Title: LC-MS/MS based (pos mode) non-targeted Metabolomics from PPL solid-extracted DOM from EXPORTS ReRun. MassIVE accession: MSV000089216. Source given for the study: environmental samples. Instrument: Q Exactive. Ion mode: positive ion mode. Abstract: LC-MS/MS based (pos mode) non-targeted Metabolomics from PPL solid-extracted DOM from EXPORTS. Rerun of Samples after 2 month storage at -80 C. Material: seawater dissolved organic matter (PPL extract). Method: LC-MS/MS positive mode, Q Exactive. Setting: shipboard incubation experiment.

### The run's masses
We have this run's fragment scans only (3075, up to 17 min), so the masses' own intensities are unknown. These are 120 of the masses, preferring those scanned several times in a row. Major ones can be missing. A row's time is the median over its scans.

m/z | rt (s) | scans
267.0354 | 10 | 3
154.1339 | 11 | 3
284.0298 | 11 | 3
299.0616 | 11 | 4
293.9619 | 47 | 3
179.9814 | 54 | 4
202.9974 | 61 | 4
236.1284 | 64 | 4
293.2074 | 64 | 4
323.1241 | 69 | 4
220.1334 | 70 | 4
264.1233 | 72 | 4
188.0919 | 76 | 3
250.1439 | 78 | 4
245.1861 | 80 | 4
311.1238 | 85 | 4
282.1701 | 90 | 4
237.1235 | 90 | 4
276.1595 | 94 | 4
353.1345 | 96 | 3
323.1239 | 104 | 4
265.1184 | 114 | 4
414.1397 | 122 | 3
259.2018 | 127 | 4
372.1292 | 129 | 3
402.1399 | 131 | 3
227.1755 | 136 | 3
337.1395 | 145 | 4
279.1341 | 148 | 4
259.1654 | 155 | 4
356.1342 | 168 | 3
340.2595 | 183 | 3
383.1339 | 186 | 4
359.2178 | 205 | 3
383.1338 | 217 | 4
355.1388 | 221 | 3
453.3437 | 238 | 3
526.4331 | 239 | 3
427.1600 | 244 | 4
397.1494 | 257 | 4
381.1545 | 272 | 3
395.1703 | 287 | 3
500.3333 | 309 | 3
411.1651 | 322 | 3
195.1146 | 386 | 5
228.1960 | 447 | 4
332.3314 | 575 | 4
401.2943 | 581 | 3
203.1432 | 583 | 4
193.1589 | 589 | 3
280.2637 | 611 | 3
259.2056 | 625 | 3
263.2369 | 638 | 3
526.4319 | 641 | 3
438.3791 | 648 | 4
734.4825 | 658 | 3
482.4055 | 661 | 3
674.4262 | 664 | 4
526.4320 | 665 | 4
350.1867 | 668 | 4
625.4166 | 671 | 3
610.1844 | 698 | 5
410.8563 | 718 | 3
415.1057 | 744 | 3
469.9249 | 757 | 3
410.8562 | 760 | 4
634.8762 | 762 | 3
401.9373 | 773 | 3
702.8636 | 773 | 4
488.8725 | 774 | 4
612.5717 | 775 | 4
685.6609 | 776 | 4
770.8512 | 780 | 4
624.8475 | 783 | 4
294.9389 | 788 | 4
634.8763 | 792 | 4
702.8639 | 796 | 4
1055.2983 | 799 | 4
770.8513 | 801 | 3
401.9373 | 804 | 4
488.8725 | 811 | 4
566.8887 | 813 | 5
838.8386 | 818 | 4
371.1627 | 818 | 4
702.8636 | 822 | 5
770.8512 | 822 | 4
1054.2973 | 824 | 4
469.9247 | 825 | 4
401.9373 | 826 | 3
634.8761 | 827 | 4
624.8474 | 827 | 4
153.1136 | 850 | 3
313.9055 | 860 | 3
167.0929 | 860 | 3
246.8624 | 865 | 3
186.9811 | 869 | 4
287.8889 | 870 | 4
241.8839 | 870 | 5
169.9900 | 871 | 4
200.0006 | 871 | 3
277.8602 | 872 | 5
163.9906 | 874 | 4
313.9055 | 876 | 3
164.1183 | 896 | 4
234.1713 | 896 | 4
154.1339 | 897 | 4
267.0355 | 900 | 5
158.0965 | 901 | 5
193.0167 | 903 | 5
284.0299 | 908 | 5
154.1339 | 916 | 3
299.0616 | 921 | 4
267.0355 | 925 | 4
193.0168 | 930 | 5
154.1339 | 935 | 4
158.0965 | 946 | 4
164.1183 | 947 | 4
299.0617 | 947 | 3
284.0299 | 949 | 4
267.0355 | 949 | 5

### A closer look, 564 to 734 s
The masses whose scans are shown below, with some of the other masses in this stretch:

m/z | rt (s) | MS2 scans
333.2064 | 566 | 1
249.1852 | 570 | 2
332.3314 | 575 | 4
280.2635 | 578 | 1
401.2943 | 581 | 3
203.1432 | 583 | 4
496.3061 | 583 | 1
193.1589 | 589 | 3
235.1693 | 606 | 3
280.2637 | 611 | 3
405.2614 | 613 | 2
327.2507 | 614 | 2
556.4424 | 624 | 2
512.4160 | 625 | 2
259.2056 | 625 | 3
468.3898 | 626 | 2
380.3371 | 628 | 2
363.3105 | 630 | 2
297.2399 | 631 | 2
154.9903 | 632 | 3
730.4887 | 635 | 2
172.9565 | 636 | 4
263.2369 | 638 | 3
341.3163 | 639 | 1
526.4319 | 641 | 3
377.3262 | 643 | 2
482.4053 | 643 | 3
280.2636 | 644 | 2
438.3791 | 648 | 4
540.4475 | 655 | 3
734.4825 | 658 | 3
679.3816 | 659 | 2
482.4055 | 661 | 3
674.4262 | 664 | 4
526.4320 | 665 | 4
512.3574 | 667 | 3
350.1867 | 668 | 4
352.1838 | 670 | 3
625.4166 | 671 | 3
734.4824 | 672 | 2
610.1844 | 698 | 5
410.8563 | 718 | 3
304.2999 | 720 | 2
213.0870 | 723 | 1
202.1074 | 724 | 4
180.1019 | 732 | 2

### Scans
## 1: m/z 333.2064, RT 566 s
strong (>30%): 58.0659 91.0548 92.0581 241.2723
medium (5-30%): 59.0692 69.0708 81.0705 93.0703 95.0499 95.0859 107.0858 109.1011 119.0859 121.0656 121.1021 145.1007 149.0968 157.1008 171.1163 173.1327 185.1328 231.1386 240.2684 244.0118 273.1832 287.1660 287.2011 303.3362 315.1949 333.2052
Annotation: Likely formula C20H28O4 ([M+H]+, ion C20H29O4+).

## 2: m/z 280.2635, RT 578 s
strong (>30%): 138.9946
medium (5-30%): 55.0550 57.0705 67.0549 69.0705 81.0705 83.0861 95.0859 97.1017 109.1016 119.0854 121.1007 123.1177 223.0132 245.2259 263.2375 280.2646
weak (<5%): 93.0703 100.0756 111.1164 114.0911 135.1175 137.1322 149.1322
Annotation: The ion is C18H34NO+.

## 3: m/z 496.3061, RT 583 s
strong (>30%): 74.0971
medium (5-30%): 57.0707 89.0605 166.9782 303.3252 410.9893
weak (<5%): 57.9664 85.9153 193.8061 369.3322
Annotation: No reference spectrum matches. Formula candidates: C30H42NO5+ 0.09. Low-mass fragments fit 74.0971 C4H12N+.

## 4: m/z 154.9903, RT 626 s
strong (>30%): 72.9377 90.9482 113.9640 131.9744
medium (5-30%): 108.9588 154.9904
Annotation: Likely inorganic or metal-containing ion.

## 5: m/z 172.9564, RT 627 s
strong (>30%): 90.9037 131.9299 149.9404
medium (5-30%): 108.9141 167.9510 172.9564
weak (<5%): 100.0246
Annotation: Likely inorganic or metal-containing ion.

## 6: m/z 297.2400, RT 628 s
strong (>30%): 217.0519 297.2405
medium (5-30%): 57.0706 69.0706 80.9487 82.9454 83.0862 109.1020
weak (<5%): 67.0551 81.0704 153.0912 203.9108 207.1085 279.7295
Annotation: The ion is C16H34NaO3+. Another ion of the same compound would help confirm this.

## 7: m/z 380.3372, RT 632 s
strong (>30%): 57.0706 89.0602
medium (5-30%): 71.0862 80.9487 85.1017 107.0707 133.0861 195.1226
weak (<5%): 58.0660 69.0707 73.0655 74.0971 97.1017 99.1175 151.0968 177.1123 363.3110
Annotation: Likely 3,6,9,12-Tetraoxatetracosan-1-ol, CCCCCCCCCCCCOCCOCCOCCOCCO or a close isomer (C20H42O5, [M+NH4]+). Class: Organooxygen compounds.
Peaks: 57.0706: C4H9+; 71.0862: C5H11+; 85.1017: C6H13+; 107.0707: C4H11O3+; 195.1226: C8H19O5+; 363.3110: C20H43O5+

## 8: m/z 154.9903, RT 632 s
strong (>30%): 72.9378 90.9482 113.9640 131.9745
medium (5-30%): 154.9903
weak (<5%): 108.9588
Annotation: Likely inorganic or metal-containing ion.

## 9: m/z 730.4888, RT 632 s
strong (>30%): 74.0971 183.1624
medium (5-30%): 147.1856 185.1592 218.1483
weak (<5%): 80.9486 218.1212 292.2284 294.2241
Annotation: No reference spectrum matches. Formula candidates: C42H68NO9+ 0.46. Low-mass fragments fit 74.0971 C4H12N+.

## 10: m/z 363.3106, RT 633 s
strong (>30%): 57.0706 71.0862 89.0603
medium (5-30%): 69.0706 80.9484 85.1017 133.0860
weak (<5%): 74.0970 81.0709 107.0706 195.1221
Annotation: Elutes with scan 7, and the two masses fit one molecule, C20H42O5, as [M+NH4]+ there and [M+H]+ here. Likely 3,6,9,12-Tetraoxatetracosan-1-ol, CCCCCCCCCCCCOCCOCCOCCOCCO or a close isomer (C20H42O5, [M+H]+). Class: Organooxygen compounds.
Peaks: 57.0706: C4H9+; 69.0706: C5H9+; 71.0862: C5H11+; 81.0709: C6H9+; 85.1017: C6H13+; 107.0706: C4H11O3+

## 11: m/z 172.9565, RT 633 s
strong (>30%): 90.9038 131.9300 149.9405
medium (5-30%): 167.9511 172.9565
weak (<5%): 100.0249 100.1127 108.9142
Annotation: Likely inorganic or metal-containing ion.

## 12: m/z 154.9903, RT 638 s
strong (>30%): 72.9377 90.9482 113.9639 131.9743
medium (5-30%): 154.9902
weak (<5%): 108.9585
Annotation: Likely inorganic or metal-containing ion.

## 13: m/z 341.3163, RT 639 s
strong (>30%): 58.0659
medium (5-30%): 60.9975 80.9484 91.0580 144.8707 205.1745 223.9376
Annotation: Tentative composition C20H41N2O2+. This scan alone may not settle the call.

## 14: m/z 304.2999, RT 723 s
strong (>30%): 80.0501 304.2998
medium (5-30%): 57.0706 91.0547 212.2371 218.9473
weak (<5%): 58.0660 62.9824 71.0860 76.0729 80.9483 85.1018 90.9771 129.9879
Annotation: Cetylpyridinium, CCCCCCCCCCCCCCCC[n+]1ccccc1 or a close isomer (C21H38N, [M]+). Class: Pyridines and derivatives.
Peaks: 57.0706: C4H9+; 58.0660: C3H8N+; 71.0860: C5H11+; 80.0501: C5H6N+; 85.1018: C6H13+; 91.0547: C7H7+; 212.2371: C14H30N+; 304.2998: C21H38N+ (precursor)

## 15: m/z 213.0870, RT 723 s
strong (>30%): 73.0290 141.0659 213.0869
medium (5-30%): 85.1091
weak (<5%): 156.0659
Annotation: Likely formula C9H12N2O4 ([M+H]+, ion C9H13N2O4+).
Peaks: 73.0290: C3H5O2+; 141.0659: C6H9N2O2+; 156.0659: C7H10NO3+; 213.0869: C9H13N2O4+ (precursor)

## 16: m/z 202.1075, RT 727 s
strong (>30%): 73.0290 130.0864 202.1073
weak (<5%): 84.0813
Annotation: The ion is C9H16NO4+.
Peaks: 73.0290: C3H5O2+; 130.0864: C6H12NO2+; 202.1073: C9H16NO4+ (precursor)

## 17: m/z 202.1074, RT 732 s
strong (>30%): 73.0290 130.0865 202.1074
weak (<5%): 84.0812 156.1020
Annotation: The ion is C9H16NO4+. Class: Carboxylic acids and derivatives.
Peaks: 73.0290: C3H5O2+; 130.0865: C6H12NO2+; 202.1074: C9H16NO4+ (precursor)

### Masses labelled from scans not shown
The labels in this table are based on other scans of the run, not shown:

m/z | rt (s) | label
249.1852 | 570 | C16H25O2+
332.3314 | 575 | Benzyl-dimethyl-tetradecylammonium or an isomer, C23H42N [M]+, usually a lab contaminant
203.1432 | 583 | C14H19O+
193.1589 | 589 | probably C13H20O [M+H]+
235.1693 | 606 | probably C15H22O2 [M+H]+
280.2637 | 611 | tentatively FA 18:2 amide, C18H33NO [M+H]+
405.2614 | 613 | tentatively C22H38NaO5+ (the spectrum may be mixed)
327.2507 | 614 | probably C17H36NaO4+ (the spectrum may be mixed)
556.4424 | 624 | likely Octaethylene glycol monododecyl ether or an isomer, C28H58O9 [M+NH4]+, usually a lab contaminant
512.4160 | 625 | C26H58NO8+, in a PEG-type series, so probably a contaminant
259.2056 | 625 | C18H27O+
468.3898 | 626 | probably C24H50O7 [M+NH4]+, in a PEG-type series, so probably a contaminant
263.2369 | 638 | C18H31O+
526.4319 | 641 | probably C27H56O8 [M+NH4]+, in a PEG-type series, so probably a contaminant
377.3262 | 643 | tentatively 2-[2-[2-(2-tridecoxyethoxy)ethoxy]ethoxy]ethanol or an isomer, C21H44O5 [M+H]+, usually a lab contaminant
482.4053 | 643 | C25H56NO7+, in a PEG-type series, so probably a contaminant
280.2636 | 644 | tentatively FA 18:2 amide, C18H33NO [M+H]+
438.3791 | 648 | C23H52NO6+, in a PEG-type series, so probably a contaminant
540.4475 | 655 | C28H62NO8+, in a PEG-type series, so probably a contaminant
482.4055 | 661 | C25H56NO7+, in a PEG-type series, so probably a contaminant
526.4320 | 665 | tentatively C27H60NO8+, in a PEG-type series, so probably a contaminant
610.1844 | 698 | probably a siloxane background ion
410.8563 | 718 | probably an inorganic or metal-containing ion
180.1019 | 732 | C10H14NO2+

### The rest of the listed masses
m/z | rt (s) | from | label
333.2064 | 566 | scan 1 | probably C20H28O4 [M+H]+
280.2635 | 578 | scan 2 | probably C18H34NO+
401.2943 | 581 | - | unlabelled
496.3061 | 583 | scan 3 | unlabelled
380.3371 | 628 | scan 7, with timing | probably [M+NH4]+ of the molecule that gives 363.3105 (likely 3,6,9,12-Tetraoxatetracosan-1-ol or an isomer), usually a lab contaminant
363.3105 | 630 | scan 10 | likely 3,6,9,12-Tetraoxatetracosan-1-ol or an isomer, C20H42O5 [M+H]+, usually a lab contaminant
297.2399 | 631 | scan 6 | probably C16H34NaO3+
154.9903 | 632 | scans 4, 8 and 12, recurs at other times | probably an inorganic or metal-containing ion (perhaps background, or a peak's tail)
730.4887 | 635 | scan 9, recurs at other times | unlabelled (perhaps background, or a peak's tail)
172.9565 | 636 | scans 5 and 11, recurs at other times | probably an inorganic or metal-containing ion (perhaps background, or a peak's tail)
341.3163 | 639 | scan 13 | tentatively C20H41N2O2+
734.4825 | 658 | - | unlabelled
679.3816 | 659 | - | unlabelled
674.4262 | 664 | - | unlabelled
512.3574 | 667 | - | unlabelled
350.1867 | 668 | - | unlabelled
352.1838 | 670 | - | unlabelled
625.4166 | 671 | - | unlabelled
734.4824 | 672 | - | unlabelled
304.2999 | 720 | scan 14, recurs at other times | Cetylpyridinium or an isomer, C21H38N [M]+, usually a lab contaminant (perhaps background, or a peak's tail)
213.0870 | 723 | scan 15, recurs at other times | probably C9H12N2O4 [M+H]+ (perhaps background, or a peak's tail)
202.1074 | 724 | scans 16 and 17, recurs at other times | C9H16NO4+ (perhaps background, or a peak's tail)

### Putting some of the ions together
- At 630 s, 2 masses probably come from one molecule, likely 3,6,9,12-Tetraoxatetracosan-1-ol or an isomer (C20H42O5), usually a lab contaminant: 363.3105 [M+H]+ and 380.3371 [M+NH4]+.